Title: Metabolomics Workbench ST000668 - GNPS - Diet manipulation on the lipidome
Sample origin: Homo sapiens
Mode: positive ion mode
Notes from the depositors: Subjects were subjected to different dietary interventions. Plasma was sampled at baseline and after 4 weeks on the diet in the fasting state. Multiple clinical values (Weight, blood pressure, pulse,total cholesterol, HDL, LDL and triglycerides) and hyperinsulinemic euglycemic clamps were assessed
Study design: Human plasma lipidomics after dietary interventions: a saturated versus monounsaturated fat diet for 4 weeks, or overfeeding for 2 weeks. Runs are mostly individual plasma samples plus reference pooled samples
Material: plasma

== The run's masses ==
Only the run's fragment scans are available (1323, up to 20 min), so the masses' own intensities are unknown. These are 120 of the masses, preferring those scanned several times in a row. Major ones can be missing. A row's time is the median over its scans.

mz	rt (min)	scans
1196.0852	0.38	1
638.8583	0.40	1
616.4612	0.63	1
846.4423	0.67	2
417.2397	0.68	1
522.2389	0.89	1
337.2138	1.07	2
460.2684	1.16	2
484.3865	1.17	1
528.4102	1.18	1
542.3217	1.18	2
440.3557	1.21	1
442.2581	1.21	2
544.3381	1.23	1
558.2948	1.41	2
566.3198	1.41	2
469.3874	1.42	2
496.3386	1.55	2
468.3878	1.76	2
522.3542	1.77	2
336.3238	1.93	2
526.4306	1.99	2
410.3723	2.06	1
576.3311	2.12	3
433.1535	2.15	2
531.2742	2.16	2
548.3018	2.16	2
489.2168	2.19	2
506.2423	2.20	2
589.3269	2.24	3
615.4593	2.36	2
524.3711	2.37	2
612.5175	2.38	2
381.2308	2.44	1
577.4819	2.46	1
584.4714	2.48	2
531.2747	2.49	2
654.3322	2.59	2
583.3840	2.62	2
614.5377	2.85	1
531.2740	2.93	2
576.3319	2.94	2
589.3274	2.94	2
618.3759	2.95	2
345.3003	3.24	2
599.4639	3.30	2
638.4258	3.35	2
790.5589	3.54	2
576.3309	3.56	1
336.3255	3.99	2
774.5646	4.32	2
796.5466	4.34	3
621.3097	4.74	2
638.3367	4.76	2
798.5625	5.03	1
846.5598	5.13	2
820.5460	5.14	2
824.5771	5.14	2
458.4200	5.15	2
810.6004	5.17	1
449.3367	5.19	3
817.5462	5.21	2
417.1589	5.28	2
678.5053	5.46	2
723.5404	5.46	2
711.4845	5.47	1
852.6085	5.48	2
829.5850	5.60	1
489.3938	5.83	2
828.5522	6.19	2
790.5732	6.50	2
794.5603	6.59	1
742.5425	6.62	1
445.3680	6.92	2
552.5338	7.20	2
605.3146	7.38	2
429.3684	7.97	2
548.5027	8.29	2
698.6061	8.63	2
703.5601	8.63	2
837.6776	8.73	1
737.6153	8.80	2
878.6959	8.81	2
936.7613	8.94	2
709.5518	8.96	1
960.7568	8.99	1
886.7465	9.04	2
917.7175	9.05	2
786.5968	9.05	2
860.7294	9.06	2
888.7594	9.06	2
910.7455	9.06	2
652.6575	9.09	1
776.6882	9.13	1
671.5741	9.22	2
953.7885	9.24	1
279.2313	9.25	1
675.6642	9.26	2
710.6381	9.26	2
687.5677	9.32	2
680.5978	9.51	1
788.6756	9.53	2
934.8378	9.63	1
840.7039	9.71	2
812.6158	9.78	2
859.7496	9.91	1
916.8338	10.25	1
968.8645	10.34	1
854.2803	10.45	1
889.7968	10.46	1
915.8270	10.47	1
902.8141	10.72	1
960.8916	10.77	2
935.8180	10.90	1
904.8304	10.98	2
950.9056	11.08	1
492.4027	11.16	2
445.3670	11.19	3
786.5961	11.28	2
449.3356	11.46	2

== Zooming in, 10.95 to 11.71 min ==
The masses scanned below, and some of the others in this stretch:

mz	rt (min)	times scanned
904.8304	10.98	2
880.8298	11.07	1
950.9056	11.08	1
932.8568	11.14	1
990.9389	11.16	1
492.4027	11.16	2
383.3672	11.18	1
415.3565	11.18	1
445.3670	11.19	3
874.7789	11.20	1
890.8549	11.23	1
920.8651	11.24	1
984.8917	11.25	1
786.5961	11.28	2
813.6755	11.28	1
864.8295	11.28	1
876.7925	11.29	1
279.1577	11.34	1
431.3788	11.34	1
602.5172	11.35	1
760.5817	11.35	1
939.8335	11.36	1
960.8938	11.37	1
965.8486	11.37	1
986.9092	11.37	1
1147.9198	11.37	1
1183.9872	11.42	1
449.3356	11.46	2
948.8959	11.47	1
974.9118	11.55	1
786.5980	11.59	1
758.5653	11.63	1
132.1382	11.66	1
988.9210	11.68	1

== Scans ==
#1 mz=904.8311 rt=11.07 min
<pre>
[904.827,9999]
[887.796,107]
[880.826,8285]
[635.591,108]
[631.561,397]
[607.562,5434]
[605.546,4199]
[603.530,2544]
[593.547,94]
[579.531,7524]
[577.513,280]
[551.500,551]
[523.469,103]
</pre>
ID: Level 3: TG 54:2 | C57H106O6 | [M+NH4]+.
Assigned peaks:
  551.500 = C35H67O4+
  579.531 = C37H71O4+
  605.546 = C39H73O4+
  607.562 = C39H75O4+
  904.827 = precursor

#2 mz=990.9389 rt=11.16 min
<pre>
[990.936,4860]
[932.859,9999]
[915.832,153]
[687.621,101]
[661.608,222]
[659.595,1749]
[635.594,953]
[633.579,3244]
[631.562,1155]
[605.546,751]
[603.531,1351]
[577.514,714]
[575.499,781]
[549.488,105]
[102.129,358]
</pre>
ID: The ion is C63H124NO6+. Likely class: Glycerolipids.
Assigned peaks:
  605.546 = C39H73O4+
  633.579 = C41H77O4+
  635.594 = C41H79O4+
  932.859 = C59H114NO6+
  990.936 = precursor

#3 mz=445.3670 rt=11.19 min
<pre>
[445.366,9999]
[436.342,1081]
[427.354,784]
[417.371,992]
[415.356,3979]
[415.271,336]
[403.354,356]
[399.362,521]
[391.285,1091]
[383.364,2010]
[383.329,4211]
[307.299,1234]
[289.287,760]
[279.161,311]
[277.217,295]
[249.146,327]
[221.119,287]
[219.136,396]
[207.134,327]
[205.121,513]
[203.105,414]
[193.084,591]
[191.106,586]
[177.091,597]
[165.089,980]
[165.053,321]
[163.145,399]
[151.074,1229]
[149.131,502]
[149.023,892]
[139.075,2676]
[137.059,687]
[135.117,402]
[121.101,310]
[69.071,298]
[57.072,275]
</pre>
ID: Tentative composition C29H49O3+.
Assigned peaks:
  121.101 = C9H13+
  135.117 = C10H15+
  137.059 = C8H9O2+
  139.075 = C8H11O2+
  149.023 = C8H5O3+
  149.131 = C11H17+
  151.074 = C9H11O2+
  177.091 = C11H13O2+
  191.106 = C12H15O2+
  203.105 = C13H15O2+
  205.121 = C13H17O2+
  277.217 = C18H29O2+
  289.287 = C21H37+
  307.299 = C21H39O+
  383.329 = C27H43O+
  399.362 = C28H47O+
  403.354 = C27H47O2+
  415.356 = C28H47O2+
  417.371 = C28H49O2+
  427.354 = C29H47O2+
  445.366 = precursor

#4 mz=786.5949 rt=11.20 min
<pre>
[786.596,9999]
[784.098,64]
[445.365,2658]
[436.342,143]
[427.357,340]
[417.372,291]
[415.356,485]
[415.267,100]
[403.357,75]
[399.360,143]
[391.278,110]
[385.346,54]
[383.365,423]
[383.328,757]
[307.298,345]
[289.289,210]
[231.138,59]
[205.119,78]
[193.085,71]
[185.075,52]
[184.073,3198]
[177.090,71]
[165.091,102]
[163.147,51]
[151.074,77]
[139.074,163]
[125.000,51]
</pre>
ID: PC 36:2, C44H84NO8P, [M+H]+; phosphatidylcholine by its class-specific fragments.
Assigned peaks:
  139.074 = C8H11O2+
  184.073 = C5H15NO4P+
  289.289 = C21H37+
  307.298 = C21H39O+
  383.328 = C27H43O+
  383.365 = C28H47+
  399.360 = C28H47O+
  415.356 = C28H47O2+
  417.372 = C28H49O2+
  427.357 = C29H47O2+
  436.342 = C26H46NO4+
  445.365 = C29H49O3+
  786.596 = precursor

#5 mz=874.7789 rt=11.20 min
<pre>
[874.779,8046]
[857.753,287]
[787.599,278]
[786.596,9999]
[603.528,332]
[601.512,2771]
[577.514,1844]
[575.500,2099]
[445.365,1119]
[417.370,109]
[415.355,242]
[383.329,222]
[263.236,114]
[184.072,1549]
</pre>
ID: Tentative composition C55H104NO6+.

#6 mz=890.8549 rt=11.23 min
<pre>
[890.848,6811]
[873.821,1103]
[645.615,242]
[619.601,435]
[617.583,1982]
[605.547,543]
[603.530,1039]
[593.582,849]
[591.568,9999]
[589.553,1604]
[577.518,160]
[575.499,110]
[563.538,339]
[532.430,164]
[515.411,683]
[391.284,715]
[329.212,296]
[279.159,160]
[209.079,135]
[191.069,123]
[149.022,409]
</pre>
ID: The ion is C57H112NO5+. Likely class: Glycerolipids.
Assigned peaks:
  149.022 = C8H5O3+
  391.284 = C24H39O4+
  589.553 = C39H73O3+
  591.568 = C39H75O3+
  605.547 = C39H73O4+
  617.583 = C41H77O3+
  619.601 = C41H79O3+
  873.821 = C57H109O5+
  890.848 = precursor

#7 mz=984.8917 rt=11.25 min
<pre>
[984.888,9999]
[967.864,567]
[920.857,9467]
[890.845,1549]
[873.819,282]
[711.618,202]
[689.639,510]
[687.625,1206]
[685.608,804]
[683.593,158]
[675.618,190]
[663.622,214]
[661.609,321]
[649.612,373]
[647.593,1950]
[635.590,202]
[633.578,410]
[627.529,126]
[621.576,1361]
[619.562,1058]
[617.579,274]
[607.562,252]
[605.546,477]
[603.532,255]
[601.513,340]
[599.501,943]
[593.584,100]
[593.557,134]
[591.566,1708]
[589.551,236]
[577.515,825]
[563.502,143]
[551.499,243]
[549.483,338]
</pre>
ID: Tentative composition C63H118NO6+.
Assigned peaks:
  577.515 = C37H69O4+
  599.501 = C39H67O4+
  605.546 = C39H73O4+
  619.562 = C40H75O4+
  633.578 = C41H77O4+
  647.593 = C42H79O4+
  687.625 = C45H83O4+
  890.845 = C61H110O3+•
  920.857 = C62H112O4+•
  967.864 = C63H115O6+
  984.888 = precursor

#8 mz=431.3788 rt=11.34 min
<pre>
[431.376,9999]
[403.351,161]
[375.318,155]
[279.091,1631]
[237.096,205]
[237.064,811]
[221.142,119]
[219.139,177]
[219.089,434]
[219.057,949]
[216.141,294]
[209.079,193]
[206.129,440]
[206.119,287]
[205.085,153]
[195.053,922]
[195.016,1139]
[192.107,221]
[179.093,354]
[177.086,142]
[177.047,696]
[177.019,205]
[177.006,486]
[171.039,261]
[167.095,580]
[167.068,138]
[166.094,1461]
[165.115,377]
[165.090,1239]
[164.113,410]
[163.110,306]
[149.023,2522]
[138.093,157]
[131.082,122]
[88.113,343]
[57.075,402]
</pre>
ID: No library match. No confident formula. Low-mass fragments fit 171.039 C6H7N2O4+, 88.113 C5H14N+.

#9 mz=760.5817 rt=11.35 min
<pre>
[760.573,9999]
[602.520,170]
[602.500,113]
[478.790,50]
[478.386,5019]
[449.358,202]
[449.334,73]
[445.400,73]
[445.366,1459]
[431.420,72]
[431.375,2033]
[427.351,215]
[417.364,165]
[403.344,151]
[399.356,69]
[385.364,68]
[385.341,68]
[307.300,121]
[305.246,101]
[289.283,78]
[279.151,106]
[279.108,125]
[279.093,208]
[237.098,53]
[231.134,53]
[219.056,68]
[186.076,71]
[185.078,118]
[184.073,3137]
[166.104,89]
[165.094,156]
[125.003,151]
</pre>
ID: Lipid: PC 34:1 (C42H82NO8P, [M+H]+).
Assigned peaks:
  184.073 = C5H15NO4P+
  431.375 = C28H49NO2+•
  478.386 = C29H52NO4+

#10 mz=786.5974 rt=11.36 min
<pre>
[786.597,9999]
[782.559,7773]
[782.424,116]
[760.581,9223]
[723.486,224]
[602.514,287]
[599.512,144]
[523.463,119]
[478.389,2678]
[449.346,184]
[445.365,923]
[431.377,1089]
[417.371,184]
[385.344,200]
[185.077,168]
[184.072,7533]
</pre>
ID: [M+H]+ of PC 36:2, C44H84NO8P (rule-based lipid annotation). Sum composition; the individual chains are not resolved.
Assigned peaks:
  184.072 = C5H15NO4P+
  445.365 = C29H49O3+
  478.389 = C29H52NO4+
  760.581 = C42H83NO8P+
  786.597 = precursor

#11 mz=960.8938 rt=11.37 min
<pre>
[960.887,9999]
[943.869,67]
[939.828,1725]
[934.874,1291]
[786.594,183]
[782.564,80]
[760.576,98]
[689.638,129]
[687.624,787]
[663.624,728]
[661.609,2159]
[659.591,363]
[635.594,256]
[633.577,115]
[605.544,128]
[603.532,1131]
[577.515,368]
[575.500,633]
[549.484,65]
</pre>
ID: Level 4: C61H118NO6+.
Assigned peaks:
  575.500 = C37H67O4+
  577.515 = C37H69O4+
  603.532 = C39H71O4+
  633.577 = C41H77O4+
  635.594 = C41H79O4+
  661.609 = C43H81O4+
  663.624 = C43H83O4+
  687.624 = C45H83O4+
  934.874 = C59H116NO6+
  960.887 = precursor

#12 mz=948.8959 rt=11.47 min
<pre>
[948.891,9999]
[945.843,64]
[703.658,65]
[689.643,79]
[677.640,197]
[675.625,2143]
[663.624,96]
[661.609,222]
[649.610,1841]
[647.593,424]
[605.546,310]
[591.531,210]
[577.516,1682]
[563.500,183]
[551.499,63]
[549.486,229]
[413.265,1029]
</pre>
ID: Level 3: TG 57:1 | C60H114O6 | [M+NH4]+. Sum composition; the individual chains are not resolved.
Assigned peaks:
  549.486 = C35H65O4+
  563.500 = C36H67O4+
  577.516 = C37H69O4+
  591.531 = C38H71O4+
  605.546 = C39H73O4+
  647.593 = C42H79O4+
  649.610 = C42H81O4+
  661.609 = C43H81O4+
  663.624 = C43H83O4+
  675.625 = C44H83O4+
  677.640 = C44H85O4+
  948.891 = precursor

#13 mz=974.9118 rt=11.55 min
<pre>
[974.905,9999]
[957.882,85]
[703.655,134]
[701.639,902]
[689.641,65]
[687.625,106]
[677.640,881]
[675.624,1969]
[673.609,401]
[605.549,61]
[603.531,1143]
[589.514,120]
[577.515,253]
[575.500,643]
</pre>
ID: triacylglycerol; TG 59:2; C62H116O6; [M+NH4]+.
Assigned peaks:
  575.500 = C37H67O4+
  577.515 = C37H69O4+
  603.531 = C39H71O4+
  673.609 = C44H81O4+
  675.624 = C44H83O4+
  677.640 = C44H85O4+
  687.625 = C45H83O4+
  701.639 = C46H85O4+
  703.655 = C46H87O4+
  957.882 = C62H117O6+
  974.905 = precursor

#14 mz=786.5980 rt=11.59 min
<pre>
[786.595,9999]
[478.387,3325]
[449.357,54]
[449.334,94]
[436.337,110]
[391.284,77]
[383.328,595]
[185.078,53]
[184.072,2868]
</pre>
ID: PC 36:2, C44H84NO8P, [M+H]+; phosphatidylcholine by its class-specific fragments.
Assigned peaks:
  184.072 = C5H15NO4P+
  478.387 = C29H52NO4+
  786.595 = precursor

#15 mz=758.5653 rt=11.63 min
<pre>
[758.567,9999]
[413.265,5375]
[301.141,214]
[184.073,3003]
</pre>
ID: Likely formula C42H80NO8P ([M+H]+, ion C42H81NO8P+). Likely class: Glycerophospholipids.
Assigned peaks:
  184.073 = C5H15NO4P+
  413.265 = C19H42O7P+
  758.567 = precursor

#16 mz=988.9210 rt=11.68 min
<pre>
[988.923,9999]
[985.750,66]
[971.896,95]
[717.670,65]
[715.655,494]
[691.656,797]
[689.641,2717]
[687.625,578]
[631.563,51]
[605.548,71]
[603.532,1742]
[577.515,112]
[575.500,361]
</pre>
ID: Lipid: TG 60:2 (C63H118O6, [M+NH4]+).
Assigned peaks:
  575.500 = C37H67O4+
  577.515 = C37H69O4+
  603.532 = C39H71O4+
  687.625 = C45H83O4+
  689.641 = C45H85O4+
  691.656 = C45H87O4+
  715.655 = C47H87O4+
  988.923 = precursor

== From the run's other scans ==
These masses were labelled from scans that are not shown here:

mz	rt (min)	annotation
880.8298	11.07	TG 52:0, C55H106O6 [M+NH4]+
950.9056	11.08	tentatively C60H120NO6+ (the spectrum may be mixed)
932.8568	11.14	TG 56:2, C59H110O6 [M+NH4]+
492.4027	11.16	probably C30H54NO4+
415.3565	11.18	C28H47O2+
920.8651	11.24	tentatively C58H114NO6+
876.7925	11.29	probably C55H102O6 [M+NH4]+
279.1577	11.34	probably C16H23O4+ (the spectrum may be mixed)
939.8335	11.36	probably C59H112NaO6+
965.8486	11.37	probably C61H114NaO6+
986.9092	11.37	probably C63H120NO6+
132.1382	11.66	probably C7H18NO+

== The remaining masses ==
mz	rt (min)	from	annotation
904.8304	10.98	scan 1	TG 54:2, C57H106O6 [M+NH4]+
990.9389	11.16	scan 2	C63H124NO6+
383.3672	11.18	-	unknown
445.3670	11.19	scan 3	tentatively C29H49O3+
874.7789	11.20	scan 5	tentatively C55H104NO6+
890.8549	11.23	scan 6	C57H112NO5+
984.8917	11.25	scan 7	tentatively C63H118NO6+
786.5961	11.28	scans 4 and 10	PC 36:2, C44H84NO8P [M+H]+
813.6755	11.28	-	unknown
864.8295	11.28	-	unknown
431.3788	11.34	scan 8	unknown
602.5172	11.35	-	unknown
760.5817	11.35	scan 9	PC 34:1, C42H82NO8P [M+H]+
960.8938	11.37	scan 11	C61H118NO6+
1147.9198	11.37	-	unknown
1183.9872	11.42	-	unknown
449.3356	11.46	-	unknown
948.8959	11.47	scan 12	TG 57:1, C60H114O6 [M+NH4]+
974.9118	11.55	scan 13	TG 59:2, C62H116O6 [M+NH4]+
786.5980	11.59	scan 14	PC 36:2, C44H84NO8P [M+H]+
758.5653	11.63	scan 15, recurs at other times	probably C42H80NO8P [M+H]+ (perhaps background, or a peak's tail)
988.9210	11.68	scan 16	TG 60:2, C63H118O6 [M+NH4]+